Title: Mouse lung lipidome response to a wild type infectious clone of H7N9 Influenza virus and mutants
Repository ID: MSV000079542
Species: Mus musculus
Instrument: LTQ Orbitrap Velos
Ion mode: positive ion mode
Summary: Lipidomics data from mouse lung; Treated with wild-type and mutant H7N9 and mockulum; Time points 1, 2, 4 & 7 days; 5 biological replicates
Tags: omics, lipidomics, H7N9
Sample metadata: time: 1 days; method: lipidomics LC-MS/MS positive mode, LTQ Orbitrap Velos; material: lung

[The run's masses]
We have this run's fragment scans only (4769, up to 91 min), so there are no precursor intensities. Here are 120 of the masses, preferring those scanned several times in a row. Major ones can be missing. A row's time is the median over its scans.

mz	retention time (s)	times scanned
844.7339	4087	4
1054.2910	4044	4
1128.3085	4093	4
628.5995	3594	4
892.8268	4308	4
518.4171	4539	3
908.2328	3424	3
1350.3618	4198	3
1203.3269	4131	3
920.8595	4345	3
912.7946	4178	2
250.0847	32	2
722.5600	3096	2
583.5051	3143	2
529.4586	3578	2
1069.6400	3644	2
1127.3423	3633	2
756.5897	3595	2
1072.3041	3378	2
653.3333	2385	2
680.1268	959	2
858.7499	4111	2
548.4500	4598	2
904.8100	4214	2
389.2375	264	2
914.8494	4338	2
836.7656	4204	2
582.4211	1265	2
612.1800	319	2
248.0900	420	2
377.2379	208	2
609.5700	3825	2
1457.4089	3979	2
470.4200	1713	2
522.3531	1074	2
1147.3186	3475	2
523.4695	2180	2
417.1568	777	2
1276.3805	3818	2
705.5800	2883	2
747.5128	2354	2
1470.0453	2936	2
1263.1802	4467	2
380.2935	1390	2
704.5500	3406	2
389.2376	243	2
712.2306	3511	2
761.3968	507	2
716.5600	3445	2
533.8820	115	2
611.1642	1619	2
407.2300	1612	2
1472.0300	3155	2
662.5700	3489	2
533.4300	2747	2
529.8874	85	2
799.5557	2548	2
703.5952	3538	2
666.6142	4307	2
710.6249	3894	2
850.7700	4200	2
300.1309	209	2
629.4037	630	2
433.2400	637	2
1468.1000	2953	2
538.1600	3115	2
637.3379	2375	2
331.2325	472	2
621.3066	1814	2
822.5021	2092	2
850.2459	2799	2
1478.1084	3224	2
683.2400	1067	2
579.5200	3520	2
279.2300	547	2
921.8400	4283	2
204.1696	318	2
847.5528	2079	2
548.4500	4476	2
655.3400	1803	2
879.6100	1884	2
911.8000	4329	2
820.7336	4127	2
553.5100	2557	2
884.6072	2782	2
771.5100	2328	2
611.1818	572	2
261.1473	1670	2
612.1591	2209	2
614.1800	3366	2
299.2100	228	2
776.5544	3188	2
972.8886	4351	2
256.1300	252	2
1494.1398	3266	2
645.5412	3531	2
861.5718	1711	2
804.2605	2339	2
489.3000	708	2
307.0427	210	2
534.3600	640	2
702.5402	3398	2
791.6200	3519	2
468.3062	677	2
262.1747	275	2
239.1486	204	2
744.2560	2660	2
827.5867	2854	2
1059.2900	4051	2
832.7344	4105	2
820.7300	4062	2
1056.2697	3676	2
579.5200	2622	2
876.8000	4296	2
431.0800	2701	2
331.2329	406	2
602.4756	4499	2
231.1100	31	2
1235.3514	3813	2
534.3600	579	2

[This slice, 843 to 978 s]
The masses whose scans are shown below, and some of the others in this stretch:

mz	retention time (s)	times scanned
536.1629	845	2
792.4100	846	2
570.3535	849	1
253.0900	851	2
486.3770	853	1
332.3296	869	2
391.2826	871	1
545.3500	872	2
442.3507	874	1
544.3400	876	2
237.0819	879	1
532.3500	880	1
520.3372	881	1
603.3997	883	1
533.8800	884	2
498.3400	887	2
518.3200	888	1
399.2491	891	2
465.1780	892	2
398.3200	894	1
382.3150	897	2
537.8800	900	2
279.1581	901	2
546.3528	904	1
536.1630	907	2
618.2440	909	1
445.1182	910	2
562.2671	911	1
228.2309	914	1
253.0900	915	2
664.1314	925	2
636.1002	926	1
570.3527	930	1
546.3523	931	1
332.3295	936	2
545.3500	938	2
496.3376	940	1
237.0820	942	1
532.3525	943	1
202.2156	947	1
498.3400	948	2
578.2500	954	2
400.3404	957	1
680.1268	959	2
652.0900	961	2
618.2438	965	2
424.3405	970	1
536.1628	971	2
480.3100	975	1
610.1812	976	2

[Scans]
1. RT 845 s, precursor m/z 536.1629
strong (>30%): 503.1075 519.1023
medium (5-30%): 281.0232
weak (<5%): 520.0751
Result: Reads as siloxane background ion. This scan alone may not settle the call. Estimated probability 0.93.

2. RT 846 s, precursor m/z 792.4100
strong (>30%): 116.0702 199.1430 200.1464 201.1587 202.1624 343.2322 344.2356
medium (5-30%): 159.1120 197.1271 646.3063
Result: Low-mass fragments fit 116.0702 C5H10NO2+.

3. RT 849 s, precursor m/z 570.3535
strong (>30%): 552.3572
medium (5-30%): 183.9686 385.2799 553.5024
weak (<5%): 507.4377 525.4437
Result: Composition C30H53NO7P+; not identified further. This scan alone may not settle the call. Much of the strong signal is not assigned to this ion.

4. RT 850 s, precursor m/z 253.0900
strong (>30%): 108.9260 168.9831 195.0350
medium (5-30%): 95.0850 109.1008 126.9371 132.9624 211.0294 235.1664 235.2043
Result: Low-mass fragments fit 109.1008 C8H13+, 95.0850 C7H11+.

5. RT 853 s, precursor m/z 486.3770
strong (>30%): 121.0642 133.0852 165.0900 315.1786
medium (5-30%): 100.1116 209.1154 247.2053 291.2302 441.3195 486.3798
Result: Likely formula C27H48O6 ([M+NH4]+, ion C27H52NO6+). Estimated probability 0.96. Class: Benzene and substituted derivatives.
Annotated peaks: 121.0642 C8H9O+ | 165.0900 C10H13O2+ | 209.1154 C12H17O3+ | 247.2053 C17H27O+ | 315.1786 C16H27O6+ | 441.3195 C25H45O6+ loss of C2H7N | 486.3798 C27H52NO6+ (precursor)

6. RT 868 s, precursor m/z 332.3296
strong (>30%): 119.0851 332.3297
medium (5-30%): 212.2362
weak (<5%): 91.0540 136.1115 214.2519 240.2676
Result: Composition C23H42N+; not identified further. Estimated probability 1.00. Class: Benzene and substituted derivatives.
Annotated peaks: 119.0851 C9H11+ | 136.1115 C9H14N+ | 212.2362 C14H30N+ | 214.2519 C14H32N+ | 332.3297 C23H42N+ (precursor)

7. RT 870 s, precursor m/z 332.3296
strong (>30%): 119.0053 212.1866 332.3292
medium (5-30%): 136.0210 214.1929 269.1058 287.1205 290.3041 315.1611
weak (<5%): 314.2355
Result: Composition C23H42N+; not identified further. This scan alone may not settle the call. Much of the strong signal is not assigned to this ion.

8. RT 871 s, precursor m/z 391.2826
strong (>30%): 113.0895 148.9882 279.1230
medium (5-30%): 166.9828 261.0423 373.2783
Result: Tentative composition C24H39O4+. This scan alone may not settle the call. Much of the strong signal is not assigned to this ion.

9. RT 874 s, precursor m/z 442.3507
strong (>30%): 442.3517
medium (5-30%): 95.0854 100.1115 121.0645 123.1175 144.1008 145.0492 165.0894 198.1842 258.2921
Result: Tentative composition C25H48NO5+. Estimated probability 0.66.
Annotated peaks: 95.0854 C7H11+ | 100.1115 C6H14N+ | 121.0645 C8H9O+ | 144.1008 C7H14NO2+ | 145.0492 C6H9O4+ | 165.0894 C10H13O2+ | 198.1842 C12H24NO+ | 442.3517 C25H48NO5+ (precursor)

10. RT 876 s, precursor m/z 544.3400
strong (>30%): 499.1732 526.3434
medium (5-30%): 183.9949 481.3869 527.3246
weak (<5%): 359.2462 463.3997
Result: Composition C28H51NO7P+; not identified further. This scan alone may not settle the call. Much of the strong signal is not assigned to this ion.

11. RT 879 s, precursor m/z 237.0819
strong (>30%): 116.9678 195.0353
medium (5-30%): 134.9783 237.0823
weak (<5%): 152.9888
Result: Reads as inorganic or metal-containing ion. Estimated probability 0.93.

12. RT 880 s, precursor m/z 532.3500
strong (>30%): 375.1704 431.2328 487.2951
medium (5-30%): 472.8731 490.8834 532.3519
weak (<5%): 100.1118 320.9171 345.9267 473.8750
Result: Neutral losses: C2H7N to 487.2951. Ranked ion formulas (unconfirmed): C33H46N3O3+, score 0.20.

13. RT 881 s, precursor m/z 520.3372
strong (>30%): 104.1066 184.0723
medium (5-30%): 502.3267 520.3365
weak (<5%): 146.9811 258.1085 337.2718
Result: Likely formula C26H50NO7P ([M+H]+, ion C26H51NO7P+). Estimated probability 0.97. Class: Glycerophospholipids.
Annotated peaks: 104.1066 C5H14NO+ | 184.0723 C5H15NO4P+ | 502.3267 C26H49NO6P+ loss of H2O | 520.3365 C26H51NO7P+ (precursor)

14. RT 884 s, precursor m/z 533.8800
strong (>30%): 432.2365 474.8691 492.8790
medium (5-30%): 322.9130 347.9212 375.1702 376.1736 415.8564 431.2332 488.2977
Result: Reads as inorganic or metal-containing ion. Estimated probability 0.80.

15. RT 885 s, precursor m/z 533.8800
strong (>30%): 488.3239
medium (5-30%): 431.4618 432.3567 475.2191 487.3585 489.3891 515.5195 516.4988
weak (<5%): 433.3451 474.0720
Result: Reads as inorganic or metal-containing ion. This scan alone may not settle the call. Estimated probability 0.78.

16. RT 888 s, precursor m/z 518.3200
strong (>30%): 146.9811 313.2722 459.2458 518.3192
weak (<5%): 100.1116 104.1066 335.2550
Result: Likely formula C24H50NO7P ([M+Na]+, ion C24H50NNaO7P+). Estimated probability 1.00. Class: Glycerophospholipids.
Annotated peaks: 146.9811 C2H5NaO4P+ | 313.2722 C19H37O3+ | 459.2458 C21H41NaO7P+ loss of C3H9N | 518.3192 C24H50NNaO7P+ (precursor)

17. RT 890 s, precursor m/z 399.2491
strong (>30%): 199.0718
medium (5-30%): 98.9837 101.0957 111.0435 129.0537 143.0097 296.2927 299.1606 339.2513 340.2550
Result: [M+H]+ of C18H39O7P; probably Tri(butoxyethyl)phosphate, CCCCOCCOP(=O)(OCCOCCCC)OCCOCCCC or a near isomer. Estimated probability 0.87. Class: Organic phosphoric acids and derivatives.
Annotated peaks: 98.9837 H4O4P+ | 101.0957 C6H13O+ | 111.0435 C6H7O2+ | 129.0537 C6H9O3+ | 143.0097 C2H8O5P+ | 199.0718 C6H16O5P+ | 299.1606 C12H28O6P+
Possible structures for C18H39O7P [M+H]+ (probability): Tri(butoxyethyl)phosphate, CCCCOCCOP(=O)(OCCOCCCC)OCCOCCCC, p=0.44 | none of these, p=0.56

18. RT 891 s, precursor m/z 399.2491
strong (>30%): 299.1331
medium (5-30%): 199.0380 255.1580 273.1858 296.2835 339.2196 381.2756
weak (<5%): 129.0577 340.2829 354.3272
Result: Composition C18H40O7P+; not identified further. This scan alone may not settle the call. Much of the strong signal is not assigned to this ion.

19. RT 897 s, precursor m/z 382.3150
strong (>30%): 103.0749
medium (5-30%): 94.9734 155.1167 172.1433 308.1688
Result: Low-mass fragments fit 172.1433 C8H18N3O+, 103.0749 C5H11O2+. Ranked ion formulas (unconfirmed): C20H40N5O2+, score 0.21.

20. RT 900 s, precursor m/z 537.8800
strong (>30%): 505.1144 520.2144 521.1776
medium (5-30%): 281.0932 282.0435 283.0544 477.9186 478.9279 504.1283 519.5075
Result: Reads as inorganic or metal-containing ion. This scan alone may not settle the call. Estimated probability 0.77.

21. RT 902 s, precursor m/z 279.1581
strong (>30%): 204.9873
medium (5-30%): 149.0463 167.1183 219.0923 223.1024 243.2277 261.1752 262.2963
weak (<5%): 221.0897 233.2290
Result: Composition C16H23O4+; not identified further. This scan alone may not settle the call. Much of the strong signal is not assigned to this ion.

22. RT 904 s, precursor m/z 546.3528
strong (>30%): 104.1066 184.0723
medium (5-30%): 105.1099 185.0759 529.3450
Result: LPC 20:3, C28H52NO7P, [M+H]+; lysophosphatidylcholine by its class-specific fragments.
Annotated peaks: 104.1066 C5H14NO+ | 184.0723 C5H15NO4P+

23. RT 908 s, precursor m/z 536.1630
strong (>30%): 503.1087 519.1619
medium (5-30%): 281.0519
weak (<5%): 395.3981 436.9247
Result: Reads as siloxane background ion. This scan alone may not settle the call. Estimated probability 0.93.

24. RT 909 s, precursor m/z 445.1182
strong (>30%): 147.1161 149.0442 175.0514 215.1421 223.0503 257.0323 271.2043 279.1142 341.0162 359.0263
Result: Reads as siloxane background ion. Estimated probability 0.95.

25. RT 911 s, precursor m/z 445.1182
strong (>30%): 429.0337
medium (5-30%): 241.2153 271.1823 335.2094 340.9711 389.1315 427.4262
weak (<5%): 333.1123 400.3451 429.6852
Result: Reads as siloxane background ion. This scan alone may not settle the call. Estimated probability 0.93.

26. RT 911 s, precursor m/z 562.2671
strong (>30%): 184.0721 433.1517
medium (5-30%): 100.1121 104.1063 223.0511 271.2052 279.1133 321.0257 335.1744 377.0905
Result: Low-mass fragments fit 104.1063 C5H14NO+, 100.1121 C6H14N+.

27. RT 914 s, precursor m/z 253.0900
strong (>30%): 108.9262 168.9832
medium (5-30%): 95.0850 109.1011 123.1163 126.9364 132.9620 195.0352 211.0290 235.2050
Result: Low-mass fragments fit 123.1163 C9H15+, 109.1011 C8H13+, 95.0850 C7H11+.

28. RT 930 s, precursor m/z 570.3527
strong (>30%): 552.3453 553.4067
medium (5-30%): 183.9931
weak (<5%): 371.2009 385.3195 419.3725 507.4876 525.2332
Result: Probably LPC 22:5, C30H52NO7P, as [M+H]+. This scan alone may not settle the call. Estimated probability 0.85.
Annotated peaks: 552.3453 C30H51NO6P+ loss of H2O

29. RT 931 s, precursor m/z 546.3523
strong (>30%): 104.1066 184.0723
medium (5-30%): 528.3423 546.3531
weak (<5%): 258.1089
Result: Lipid: LPC 20:3 (C28H52NO7P, [M+H]+).
Annotated peaks: 104.1066 C5H14NO+ | 184.0723 C5H15NO4P+ | 528.3423 C28H51NO6P+ loss of H2O | 546.3531 C28H53NO7P+ (precursor)

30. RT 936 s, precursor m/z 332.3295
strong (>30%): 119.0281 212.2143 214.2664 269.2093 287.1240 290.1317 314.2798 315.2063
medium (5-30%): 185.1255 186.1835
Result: Composition C23H42N+; not identified further. This scan alone may not settle the call. Much of the strong signal is not assigned to this ion.

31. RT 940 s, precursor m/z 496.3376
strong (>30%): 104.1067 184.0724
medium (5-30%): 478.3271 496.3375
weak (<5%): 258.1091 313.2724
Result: Fragments are those of a lysophosphatidylcholine. Mass fits LPC 16:0, C24H50NO7P, as [M+H]+.
Annotated peaks: 104.1067 C5H14NO+ | 184.0724 C5H15NO4P+ | 478.3271 C24H49NO6P+ loss of H2O | 496.3375 C24H51NO7P+ (precursor)

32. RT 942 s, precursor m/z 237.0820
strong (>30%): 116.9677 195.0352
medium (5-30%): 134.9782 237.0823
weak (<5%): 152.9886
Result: Reads as inorganic or metal-containing ion. Estimated probability 0.93.

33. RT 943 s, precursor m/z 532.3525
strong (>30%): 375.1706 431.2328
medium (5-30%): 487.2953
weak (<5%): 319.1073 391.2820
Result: Neutral losses: C2H7N to 487.2953. Ranked ion formulas (unconfirmed): C31H51NO4P+, score 0.31.

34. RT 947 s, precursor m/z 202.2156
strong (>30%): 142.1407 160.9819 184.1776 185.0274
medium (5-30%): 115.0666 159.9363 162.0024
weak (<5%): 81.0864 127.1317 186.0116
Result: Tentative composition C12H28NO+. Much of the strong signal is not assigned to this ion.

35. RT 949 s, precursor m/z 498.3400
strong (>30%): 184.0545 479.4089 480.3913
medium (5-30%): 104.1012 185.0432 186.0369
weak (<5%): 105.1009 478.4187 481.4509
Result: Tentative composition C27H48NO7+. This scan alone may not settle the call. Much of the strong signal is not assigned to this ion.

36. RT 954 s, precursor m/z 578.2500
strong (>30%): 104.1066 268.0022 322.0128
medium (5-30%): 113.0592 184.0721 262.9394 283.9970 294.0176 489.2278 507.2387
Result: Low-mass fragments fit 113.0592 C6H9O2+, 104.1066 C5H14NO+. Possible markers: 104.1066 (choline). Ranked ion formulas (unconfirmed): C28H40N3O8S+, score 0.36.

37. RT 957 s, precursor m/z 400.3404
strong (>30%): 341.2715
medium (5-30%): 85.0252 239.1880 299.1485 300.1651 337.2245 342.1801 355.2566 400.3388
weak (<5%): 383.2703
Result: Composition C23H46NO4+; not identified further.

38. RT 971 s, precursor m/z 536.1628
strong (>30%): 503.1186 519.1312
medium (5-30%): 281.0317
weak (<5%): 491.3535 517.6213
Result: Reads as siloxane background ion. This scan alone may not settle the call. Estimated probability 0.93.

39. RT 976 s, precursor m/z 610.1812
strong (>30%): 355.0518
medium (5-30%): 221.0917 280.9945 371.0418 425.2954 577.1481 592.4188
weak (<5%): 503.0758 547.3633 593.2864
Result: Reads as siloxane background ion. This scan alone may not settle the call. Estimated probability 0.93.

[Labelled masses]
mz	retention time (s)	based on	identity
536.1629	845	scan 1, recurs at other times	probably a siloxane background ion (perhaps background, or a peak's tail)
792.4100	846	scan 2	unlabelled
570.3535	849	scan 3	probably C30H53NO7P+ (the spectrum may be mixed)
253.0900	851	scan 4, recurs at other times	unlabelled (perhaps background, or a peak's tail)
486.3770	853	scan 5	probably C27H48O6 [M+NH4]+
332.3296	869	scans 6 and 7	C23H42N+
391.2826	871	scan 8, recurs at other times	tentatively C24H39O4+ (the spectrum may be mixed) (perhaps background, or a peak's tail)
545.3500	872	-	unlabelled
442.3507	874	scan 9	tentatively C25H48NO5+
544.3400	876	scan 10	probably C28H51NO7P+ (the spectrum may be mixed)
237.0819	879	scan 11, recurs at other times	probably an inorganic or metal-containing ion (perhaps background, or a peak's tail)
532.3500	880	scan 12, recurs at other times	unlabelled (perhaps background, or a peak's tail)
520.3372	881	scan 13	probably C26H50NO7P [M+H]+
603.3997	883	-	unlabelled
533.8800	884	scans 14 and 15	probably an inorganic or metal-containing ion
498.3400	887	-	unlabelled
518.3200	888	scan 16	probably C24H50NO7P [M+Na]+
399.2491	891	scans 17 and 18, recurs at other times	likely Tri(butoxyethyl)phosphate or an isomer, C18H39O7P [M+H]+, usually a lab contaminant (perhaps background, or a peak's tail)
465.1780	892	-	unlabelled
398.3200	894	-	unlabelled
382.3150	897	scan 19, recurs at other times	unlabelled (perhaps background, or a peak's tail)
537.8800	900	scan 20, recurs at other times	probably an inorganic or metal-containing ion (perhaps background, or a peak's tail)
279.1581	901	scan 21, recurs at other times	probably C16H23O4+ (the spectrum may be mixed) (perhaps background, or a peak's tail)
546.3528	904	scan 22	LPC 20:3, C28H52NO7P [M+H]+
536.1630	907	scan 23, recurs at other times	probably a siloxane background ion (perhaps background, or a peak's tail)
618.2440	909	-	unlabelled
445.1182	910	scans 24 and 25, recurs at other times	probably a siloxane background ion (perhaps background, or a peak's tail)
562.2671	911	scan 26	unlabelled
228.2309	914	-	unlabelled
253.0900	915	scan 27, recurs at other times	unlabelled (perhaps background, or a peak's tail)
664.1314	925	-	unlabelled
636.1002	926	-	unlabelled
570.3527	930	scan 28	likely LPC 22:5, C30H52NO7P [M+H]+
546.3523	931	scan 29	LPC 20:3, C28H52NO7P [M+H]+
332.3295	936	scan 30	probably C23H42N+ (the spectrum may be mixed)
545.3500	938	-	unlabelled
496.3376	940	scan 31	LPC 16:0, C24H50NO7P [M+H]+
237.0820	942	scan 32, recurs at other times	probably an inorganic or metal-containing ion (perhaps background, or a peak's tail)
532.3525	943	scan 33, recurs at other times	unlabelled (perhaps background, or a peak's tail)
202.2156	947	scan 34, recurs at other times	tentatively C12H28NO+ (the spectrum may be mixed) (perhaps background, or a peak's tail)
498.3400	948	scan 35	tentatively C27H48NO7+ (the spectrum may be mixed)
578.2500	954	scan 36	unlabelled
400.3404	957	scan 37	probably C23H46NO4+
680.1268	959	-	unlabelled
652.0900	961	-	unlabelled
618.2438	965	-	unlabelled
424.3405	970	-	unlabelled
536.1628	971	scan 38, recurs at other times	probably a siloxane background ion (perhaps background, or a peak's tail)
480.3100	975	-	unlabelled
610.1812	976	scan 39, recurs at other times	probably a siloxane background ion (perhaps background, or a peak's tail)